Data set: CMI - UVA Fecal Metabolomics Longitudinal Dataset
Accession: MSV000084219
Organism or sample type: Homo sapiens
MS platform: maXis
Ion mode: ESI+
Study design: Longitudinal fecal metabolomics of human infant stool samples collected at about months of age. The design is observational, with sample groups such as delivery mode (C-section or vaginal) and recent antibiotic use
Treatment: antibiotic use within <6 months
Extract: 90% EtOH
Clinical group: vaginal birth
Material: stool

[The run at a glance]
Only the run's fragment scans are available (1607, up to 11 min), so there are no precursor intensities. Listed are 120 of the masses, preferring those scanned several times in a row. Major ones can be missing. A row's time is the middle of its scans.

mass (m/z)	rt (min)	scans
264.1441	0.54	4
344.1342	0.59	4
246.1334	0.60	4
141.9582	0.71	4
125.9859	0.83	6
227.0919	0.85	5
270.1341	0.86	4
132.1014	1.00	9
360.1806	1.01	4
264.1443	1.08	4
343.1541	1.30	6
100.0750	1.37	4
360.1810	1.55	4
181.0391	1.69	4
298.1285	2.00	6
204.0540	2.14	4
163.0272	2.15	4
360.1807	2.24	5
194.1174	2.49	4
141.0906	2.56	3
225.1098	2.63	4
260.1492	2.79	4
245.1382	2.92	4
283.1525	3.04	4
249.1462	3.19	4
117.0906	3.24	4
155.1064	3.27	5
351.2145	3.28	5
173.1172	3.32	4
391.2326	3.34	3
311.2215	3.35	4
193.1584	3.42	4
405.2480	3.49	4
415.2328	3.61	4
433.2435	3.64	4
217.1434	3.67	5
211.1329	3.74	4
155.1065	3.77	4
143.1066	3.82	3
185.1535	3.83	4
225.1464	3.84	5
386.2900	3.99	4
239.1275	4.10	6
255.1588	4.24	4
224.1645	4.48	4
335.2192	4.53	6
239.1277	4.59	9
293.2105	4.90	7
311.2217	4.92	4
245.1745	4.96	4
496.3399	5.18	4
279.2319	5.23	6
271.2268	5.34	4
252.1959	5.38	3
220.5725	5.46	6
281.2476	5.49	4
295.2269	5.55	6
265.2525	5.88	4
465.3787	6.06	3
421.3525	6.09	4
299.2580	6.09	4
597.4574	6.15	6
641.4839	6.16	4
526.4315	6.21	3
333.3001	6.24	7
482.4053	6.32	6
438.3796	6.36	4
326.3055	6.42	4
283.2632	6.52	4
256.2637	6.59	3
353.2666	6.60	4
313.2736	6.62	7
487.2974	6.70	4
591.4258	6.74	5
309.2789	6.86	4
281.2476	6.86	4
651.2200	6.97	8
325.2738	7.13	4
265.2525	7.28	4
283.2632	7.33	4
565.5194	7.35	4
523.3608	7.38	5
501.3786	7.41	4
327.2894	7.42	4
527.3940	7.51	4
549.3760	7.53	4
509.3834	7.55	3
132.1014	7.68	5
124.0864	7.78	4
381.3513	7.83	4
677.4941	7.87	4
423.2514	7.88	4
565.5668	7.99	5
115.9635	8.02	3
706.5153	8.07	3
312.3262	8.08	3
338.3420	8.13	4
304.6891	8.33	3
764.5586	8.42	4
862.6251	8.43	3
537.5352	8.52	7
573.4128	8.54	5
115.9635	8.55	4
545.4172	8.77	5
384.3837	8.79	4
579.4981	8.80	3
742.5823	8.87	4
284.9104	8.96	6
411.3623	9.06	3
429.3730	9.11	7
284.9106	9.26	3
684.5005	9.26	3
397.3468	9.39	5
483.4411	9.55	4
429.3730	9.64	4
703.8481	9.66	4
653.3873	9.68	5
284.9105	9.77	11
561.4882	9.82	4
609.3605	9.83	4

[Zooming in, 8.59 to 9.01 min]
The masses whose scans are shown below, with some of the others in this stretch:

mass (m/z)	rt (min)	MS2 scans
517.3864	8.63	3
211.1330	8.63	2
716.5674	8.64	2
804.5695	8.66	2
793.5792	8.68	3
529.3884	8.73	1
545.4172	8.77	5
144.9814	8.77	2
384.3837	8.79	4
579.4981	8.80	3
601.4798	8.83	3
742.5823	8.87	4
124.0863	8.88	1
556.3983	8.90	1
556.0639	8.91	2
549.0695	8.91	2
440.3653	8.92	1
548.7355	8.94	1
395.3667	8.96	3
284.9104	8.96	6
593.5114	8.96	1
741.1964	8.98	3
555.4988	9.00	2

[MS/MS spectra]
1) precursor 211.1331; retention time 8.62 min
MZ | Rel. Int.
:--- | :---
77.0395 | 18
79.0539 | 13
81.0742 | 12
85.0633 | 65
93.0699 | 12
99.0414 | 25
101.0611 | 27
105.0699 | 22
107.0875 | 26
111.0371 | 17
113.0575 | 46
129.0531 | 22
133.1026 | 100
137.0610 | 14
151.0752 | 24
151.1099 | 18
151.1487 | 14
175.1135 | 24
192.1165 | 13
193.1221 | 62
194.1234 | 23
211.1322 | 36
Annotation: Ion formula C12H19O3+; adduct and structure open.

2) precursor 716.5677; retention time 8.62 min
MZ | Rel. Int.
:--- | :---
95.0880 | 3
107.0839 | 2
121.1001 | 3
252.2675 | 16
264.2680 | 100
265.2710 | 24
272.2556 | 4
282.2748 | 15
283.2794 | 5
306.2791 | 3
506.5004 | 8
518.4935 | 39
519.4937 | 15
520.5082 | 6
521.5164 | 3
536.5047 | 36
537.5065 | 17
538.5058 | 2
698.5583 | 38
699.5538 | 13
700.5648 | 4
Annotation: Ion formula C40H78NO9+; adduct and structure open. This scan alone may not settle the call.

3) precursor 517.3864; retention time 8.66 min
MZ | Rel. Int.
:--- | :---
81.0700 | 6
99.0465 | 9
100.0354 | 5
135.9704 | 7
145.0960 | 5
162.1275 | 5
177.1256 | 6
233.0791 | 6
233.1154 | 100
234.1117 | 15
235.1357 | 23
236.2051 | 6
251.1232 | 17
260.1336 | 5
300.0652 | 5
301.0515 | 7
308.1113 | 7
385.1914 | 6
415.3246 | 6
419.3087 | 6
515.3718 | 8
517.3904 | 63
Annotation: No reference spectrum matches. No formula scored well. By mass alone: 162.1275 C11H16N+, 81.0700 C6H9+.

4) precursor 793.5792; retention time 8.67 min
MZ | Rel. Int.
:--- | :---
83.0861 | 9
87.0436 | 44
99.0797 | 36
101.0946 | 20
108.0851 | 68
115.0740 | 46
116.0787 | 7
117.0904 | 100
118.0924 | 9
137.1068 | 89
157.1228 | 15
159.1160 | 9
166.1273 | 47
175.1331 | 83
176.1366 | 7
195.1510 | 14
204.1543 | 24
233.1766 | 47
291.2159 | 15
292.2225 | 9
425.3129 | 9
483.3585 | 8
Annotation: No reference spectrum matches. No formula scored well. By mass alone: 159.1160 C12H15+, 137.1068 C8H13N2+, 117.0904 C6H13O2+, 99.0797 C6H11O+, 87.0436 C4H7O2+.

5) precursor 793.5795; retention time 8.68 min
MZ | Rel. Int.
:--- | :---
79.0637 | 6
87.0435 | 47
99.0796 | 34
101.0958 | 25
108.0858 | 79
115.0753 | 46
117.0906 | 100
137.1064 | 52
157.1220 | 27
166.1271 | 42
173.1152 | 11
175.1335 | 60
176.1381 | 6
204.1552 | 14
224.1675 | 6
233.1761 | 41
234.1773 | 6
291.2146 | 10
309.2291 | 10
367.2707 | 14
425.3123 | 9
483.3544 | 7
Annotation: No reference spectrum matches. No formula scored well. By mass alone: 157.1220 C9H17O2+, 137.1064 C8H13N2+, 117.0906 C6H13O2+, 115.0753 C6H11O2+, 101.0958 C6H13O+, 87.0435 C4H7O2+.

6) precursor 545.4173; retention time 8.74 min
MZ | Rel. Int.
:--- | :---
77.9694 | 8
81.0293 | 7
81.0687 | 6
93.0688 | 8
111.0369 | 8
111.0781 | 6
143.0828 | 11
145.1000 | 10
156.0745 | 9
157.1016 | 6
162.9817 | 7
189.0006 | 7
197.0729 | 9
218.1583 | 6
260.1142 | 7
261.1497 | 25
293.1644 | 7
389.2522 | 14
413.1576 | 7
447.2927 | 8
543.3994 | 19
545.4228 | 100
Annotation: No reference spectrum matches. No formula scored well. By mass alone: 145.1000 C11H13+.

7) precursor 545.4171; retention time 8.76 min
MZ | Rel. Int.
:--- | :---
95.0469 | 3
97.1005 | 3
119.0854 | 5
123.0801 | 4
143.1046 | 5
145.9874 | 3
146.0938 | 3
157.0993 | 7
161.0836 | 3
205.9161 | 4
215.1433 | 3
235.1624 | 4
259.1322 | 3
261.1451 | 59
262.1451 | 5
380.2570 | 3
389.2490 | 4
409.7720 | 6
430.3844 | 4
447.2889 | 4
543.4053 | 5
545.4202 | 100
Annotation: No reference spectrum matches. No formula scored well. By mass alone: 123.0801 C8H11O+, 119.0854 C9H11+, 97.1005 C7H13+.

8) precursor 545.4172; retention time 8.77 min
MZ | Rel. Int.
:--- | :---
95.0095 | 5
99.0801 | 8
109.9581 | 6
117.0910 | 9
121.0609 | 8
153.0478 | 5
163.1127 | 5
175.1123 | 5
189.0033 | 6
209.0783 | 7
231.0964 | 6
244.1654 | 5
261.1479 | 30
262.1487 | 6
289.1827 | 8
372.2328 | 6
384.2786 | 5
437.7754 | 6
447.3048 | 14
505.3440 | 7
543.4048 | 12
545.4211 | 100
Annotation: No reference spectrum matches. No formula scored well. By mass alone: 117.0910 C6H13O2+, 99.0801 C6H11O+.

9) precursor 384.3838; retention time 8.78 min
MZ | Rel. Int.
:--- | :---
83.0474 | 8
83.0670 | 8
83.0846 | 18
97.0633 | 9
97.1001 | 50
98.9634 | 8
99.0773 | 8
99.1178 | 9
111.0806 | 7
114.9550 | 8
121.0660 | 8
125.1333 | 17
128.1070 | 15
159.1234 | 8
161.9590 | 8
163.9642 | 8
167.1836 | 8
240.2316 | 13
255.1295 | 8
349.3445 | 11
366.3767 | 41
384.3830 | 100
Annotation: Ion formula C24H50NO2+; adduct and structure open.

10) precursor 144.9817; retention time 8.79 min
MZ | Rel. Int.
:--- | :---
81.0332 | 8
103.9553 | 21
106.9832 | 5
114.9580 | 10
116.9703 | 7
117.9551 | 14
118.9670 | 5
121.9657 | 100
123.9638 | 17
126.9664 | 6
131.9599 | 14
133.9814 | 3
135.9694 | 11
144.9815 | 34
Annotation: Likely inorganic or metal-containing ion. Confidence 0.80.

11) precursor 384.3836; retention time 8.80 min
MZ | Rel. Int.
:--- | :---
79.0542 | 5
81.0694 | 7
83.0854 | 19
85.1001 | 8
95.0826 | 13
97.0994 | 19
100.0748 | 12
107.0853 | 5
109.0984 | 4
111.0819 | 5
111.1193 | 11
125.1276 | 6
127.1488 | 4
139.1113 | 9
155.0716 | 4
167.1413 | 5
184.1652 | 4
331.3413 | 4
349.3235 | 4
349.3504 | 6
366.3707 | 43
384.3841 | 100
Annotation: Ion formula C24H50NO2+; adduct and structure open. Confidence 0.98.
Annotated peaks: 79.0542: C6H7+ | 81.0694: C6H9+ | 83.0854: C6H11+ | 85.1001: C6H13+ | 100.0748: C5H10NO+ | 107.0853: C8H11+ | 139.1113: C9H15O+ | 366.3707: C24H48NO+ (H2O lost) | 384.3841: C24H50NO2+ precursor

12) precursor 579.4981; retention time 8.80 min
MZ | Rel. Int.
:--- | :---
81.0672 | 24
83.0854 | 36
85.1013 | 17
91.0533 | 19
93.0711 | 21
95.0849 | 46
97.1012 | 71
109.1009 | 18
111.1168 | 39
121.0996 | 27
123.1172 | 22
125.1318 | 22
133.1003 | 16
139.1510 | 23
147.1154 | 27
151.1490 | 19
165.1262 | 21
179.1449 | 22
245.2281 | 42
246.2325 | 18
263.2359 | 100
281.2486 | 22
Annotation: Tentative composition C36H67O5+. Confidence 0.52.
Ranked candidates for C36H66O5 [M+H]+: CCCCCCC(O)CC=CCCCCCCCC(=O)OC(CC=CCCCCCCCC(=O)O)CCCCCC, p=0.16 | CCCCCCC(O)CC=CCCCCCCCC(=O)OC(=O)CCCCCCCC=CCC(O)CCCCCC, p=0.07 | CCCCCCC(CC=CCCCCCCCC(=O)O)OC(CC=CCCCCCCCC(=O)O)CCCCCC, p=0.05 | 10-[(Z)-10-hydroxyoctadec-12-enoyl]oxyoctadec-12-enoic acid, CCCCCC=CCC(O)CCCCCCCCC(=O)OC(CC=CCCCCC)CCCCCCCCC(=O)O, p=0.03 | something else, p=0.69
Annotated peaks: 83.0854: C6H11+ | 85.1013: C6H13+ | 91.0533: C7H7+ | 95.0849: C7H11+ | 97.1012: C7H13+ | 109.1009: C8H13+ | 111.1168: C8H15+ | 123.1172: C9H15+ | 125.1318: C9H17+ | 133.1003: C10H13+ | 147.1154: C11H15+ | 165.1262: C11H17O+ | 263.2359: C18H31O+

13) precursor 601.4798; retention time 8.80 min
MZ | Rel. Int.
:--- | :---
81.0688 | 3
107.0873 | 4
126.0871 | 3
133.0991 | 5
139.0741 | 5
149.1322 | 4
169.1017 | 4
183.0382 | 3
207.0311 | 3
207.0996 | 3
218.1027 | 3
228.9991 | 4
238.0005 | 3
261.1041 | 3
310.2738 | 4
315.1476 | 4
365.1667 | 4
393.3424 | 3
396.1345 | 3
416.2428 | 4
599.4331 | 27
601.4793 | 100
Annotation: Tentative composition C36H66NaO5+. This ion alone may not settle the call.

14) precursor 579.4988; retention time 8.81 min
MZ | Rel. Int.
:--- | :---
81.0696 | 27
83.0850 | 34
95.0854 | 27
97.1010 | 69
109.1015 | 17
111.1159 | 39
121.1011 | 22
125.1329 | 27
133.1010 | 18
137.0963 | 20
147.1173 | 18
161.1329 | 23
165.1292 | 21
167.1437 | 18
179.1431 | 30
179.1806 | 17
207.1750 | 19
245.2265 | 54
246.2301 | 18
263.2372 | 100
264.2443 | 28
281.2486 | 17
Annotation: Tentative composition C36H67O5+. Confidence 0.52.
Ranked candidates for C36H66O5 [M+H]+: CCCCCCC(O)CC=CCCCCCCCC(=O)OC(CC=CCCCCCCCC(=O)O)CCCCCC, p=0.16 | CCCCCCC(O)CC=CCCCCCCCC(=O)OC(=O)CCCCCCCC=CCC(O)CCCCCC, p=0.07 | CCCCCCC(CC=CCCCCCCCC(=O)O)OC(CC=CCCCCCCCC(=O)O)CCCCCC, p=0.05 | 10-[(Z)-10-hydroxyoctadec-12-enoyl]oxyoctadec-12-enoic acid, CCCCCC=CCC(O)CCCCCCCCC(=O)OC(CC=CCCCCC)CCCCCCCCC(=O)O, p=0.03 | something else, p=0.69
Annotated peaks: 81.0696: C6H9+ | 83.0850: C6H11+ | 95.0854: C7H11+ | 97.1010: C7H13+ | 109.1015: C8H13+ | 111.1159: C8H15+ | 121.1011: C9H13+ | 125.1329: C9H17+ | 133.1010: C10H13+ | 137.0963: C9H13O+ | 179.1431: C12H19O+

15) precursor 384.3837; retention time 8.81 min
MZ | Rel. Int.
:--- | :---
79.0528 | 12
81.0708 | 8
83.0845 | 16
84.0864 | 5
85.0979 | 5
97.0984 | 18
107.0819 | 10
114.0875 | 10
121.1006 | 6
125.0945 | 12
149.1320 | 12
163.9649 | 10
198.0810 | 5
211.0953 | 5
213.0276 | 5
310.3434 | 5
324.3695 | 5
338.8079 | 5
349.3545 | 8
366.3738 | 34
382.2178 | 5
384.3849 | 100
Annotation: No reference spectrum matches. No formula scored well. By mass alone: 149.1320 C11H17+, 121.1006 C9H13+.

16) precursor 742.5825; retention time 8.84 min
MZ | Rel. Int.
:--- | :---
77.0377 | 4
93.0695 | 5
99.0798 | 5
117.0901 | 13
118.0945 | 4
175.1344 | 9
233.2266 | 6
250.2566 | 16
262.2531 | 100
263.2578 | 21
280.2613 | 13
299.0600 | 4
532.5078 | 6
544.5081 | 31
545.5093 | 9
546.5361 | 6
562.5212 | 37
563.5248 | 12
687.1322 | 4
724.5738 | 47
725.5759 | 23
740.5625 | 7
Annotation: Ion formula C42H80NO9+; adduct and structure open.

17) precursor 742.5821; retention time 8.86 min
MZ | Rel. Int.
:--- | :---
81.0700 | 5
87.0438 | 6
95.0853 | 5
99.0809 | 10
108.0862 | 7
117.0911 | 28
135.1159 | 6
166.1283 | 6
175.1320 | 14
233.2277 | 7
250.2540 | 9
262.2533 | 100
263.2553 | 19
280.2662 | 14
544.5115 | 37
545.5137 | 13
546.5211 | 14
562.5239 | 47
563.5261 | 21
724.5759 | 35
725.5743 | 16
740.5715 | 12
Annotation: Ion formula C42H80NO9+; adduct and structure open. This scan alone may not settle the call.

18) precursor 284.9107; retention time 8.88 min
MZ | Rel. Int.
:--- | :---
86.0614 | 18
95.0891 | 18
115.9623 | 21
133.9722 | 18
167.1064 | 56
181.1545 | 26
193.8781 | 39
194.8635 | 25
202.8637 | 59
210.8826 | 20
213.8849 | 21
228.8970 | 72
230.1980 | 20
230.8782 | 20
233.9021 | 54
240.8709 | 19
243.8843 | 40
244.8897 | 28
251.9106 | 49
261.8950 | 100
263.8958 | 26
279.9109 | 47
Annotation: Likely inorganic or metal-containing ion. Confidence 0.65.

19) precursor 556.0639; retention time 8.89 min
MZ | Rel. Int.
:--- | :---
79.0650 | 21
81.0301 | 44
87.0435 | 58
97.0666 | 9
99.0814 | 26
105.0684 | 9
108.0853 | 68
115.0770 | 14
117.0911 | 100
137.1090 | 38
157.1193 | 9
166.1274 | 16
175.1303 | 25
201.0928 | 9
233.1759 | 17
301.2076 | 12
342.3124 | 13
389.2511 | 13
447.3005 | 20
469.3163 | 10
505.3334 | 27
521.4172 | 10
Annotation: Tentative composition C22H18Cl2F6N3O3+. This scan alone may not settle the call.

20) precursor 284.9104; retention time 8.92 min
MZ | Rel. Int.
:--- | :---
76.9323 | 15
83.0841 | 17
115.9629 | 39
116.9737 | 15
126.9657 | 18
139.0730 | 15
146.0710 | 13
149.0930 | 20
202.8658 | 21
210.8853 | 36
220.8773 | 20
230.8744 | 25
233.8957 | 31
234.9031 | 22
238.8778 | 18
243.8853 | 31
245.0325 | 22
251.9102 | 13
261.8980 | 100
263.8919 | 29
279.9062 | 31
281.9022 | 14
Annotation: Likely inorganic or metal-containing ion. Confidence 0.65.

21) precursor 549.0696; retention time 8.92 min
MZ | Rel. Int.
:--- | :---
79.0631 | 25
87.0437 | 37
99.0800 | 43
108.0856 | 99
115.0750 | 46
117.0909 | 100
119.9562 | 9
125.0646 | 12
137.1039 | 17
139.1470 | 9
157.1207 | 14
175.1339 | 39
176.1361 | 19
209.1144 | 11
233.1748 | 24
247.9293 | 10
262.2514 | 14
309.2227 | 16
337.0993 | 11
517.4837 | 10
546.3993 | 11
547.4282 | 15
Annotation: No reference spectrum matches. No formula scored well. By mass alone: 139.1470 C10H19+, 117.0909 C6H13O2+, 115.0750 C6H11O2+, 99.0800 C6H11O+, 87.0437 C4H7O2+.

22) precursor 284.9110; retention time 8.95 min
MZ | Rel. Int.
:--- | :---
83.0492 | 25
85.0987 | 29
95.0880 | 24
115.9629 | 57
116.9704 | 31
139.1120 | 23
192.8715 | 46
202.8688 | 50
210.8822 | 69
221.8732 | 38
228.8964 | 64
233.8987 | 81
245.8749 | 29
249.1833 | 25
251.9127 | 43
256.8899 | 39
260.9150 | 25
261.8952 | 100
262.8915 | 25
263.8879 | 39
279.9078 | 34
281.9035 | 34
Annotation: Likely inorganic or metal-containing ion. Confidence 0.65.

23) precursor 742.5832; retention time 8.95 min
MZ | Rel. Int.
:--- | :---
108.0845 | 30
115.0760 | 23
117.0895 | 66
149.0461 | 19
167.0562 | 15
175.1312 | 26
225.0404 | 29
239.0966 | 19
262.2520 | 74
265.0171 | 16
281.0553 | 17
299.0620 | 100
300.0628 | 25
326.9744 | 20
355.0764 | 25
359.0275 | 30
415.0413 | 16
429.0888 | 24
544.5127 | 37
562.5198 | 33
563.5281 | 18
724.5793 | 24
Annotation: Ion formula C42H80NO9+; adduct and structure open. This scan alone may not settle the call.

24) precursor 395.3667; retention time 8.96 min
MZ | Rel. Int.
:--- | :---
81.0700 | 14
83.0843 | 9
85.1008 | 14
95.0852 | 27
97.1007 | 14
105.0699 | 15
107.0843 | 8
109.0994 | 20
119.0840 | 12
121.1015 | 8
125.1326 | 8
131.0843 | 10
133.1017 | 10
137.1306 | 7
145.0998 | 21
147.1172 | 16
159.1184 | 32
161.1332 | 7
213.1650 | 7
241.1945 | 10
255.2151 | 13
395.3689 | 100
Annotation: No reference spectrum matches. No formula scored well. By mass alone: 125.1326 C9H17+, 105.0699 C8H9+, 97.1007 C7H13+, 95.0852 C7H11+, 85.1008 C6H13+, 81.0700 C6H9+.

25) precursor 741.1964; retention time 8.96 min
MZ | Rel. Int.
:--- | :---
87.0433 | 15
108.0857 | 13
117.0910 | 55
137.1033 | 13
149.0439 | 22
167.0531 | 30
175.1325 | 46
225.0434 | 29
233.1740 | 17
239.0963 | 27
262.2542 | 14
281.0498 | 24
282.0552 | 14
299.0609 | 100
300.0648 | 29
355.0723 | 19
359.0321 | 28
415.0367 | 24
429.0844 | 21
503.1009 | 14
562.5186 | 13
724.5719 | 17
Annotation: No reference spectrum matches. No formula scored well. By mass alone: 149.0439 C5H9O5+, 117.0910 C6H13O2+, 87.0433 C4H7O2+.

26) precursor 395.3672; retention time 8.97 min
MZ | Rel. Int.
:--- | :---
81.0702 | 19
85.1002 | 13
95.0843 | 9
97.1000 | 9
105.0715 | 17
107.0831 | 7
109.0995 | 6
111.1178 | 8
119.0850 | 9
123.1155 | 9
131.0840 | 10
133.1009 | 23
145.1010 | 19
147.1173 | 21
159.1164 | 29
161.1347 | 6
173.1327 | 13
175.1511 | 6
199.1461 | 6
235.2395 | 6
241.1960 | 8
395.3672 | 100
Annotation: Tentative composition C29H47+. This scan alone may not settle the call. Confidence 0.84.
Ranked candidates: Ikshusterol, CCC(CCC(C)C1CCC2C3C(O)C=C4CC(O)CCC4(C)C3CCC12C)C(C)C as [M+H-2H2O]+, p=0.14 | CCC(C=CC(C)C1CCC2C3C=CC45CC4CCC5(C)C3CCC12C)C(C)C as [M+H]+, p=0.06 | CCC(C=CC(C)C1CCC2C3CC=C4C=CCCC4(C)C3CCC12C)C(C)C as [M+H]+, p=0.06 | something else, p=0.74
Annotated peaks: 81.0702: C6H9+ | 85.1002: C6H13+ | 95.0843: C7H11+ | 97.1000: C7H13+ | 119.0850: C9H11+ | 123.1155: C9H15+ | 133.1009: C10H13+ | 145.1010: C11H13+ | 159.1164: C12H15+ | 173.1327: C13H17+ | 395.3672: C29H47+ precursor

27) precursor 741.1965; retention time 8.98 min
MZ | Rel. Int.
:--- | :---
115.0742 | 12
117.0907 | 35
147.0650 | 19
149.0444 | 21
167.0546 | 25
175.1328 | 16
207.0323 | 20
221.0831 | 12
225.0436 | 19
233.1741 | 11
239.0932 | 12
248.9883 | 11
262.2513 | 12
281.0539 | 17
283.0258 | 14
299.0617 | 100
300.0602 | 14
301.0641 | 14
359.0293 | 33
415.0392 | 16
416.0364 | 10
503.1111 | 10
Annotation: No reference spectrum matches. No formula scored well. By mass alone: 117.0907 C6H13O2+.

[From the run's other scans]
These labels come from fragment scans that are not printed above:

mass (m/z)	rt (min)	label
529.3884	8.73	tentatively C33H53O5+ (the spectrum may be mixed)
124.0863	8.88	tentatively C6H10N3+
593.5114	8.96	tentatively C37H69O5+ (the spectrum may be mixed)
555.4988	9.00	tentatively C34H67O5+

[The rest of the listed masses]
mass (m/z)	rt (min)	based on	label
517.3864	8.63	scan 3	no label
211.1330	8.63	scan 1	probably C12H19O3+
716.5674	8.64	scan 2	probably C40H78NO9+
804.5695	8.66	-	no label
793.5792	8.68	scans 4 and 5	no label
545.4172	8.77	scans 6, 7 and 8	no label
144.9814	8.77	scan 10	probably an inorganic or metal-containing ion
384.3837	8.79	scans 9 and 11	probably C24H50NO2+
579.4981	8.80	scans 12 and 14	tentatively C36H67O5+
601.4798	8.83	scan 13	tentatively C36H66NaO5+
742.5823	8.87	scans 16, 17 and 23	probably C42H80NO9+
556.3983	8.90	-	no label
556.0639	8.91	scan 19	tentatively C22H18Cl2F6N3O3+
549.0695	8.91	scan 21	no label
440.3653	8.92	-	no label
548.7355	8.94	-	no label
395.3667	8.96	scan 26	tentatively C29H47+
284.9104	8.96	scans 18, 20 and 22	probably an inorganic or metal-containing ion
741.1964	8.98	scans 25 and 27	no label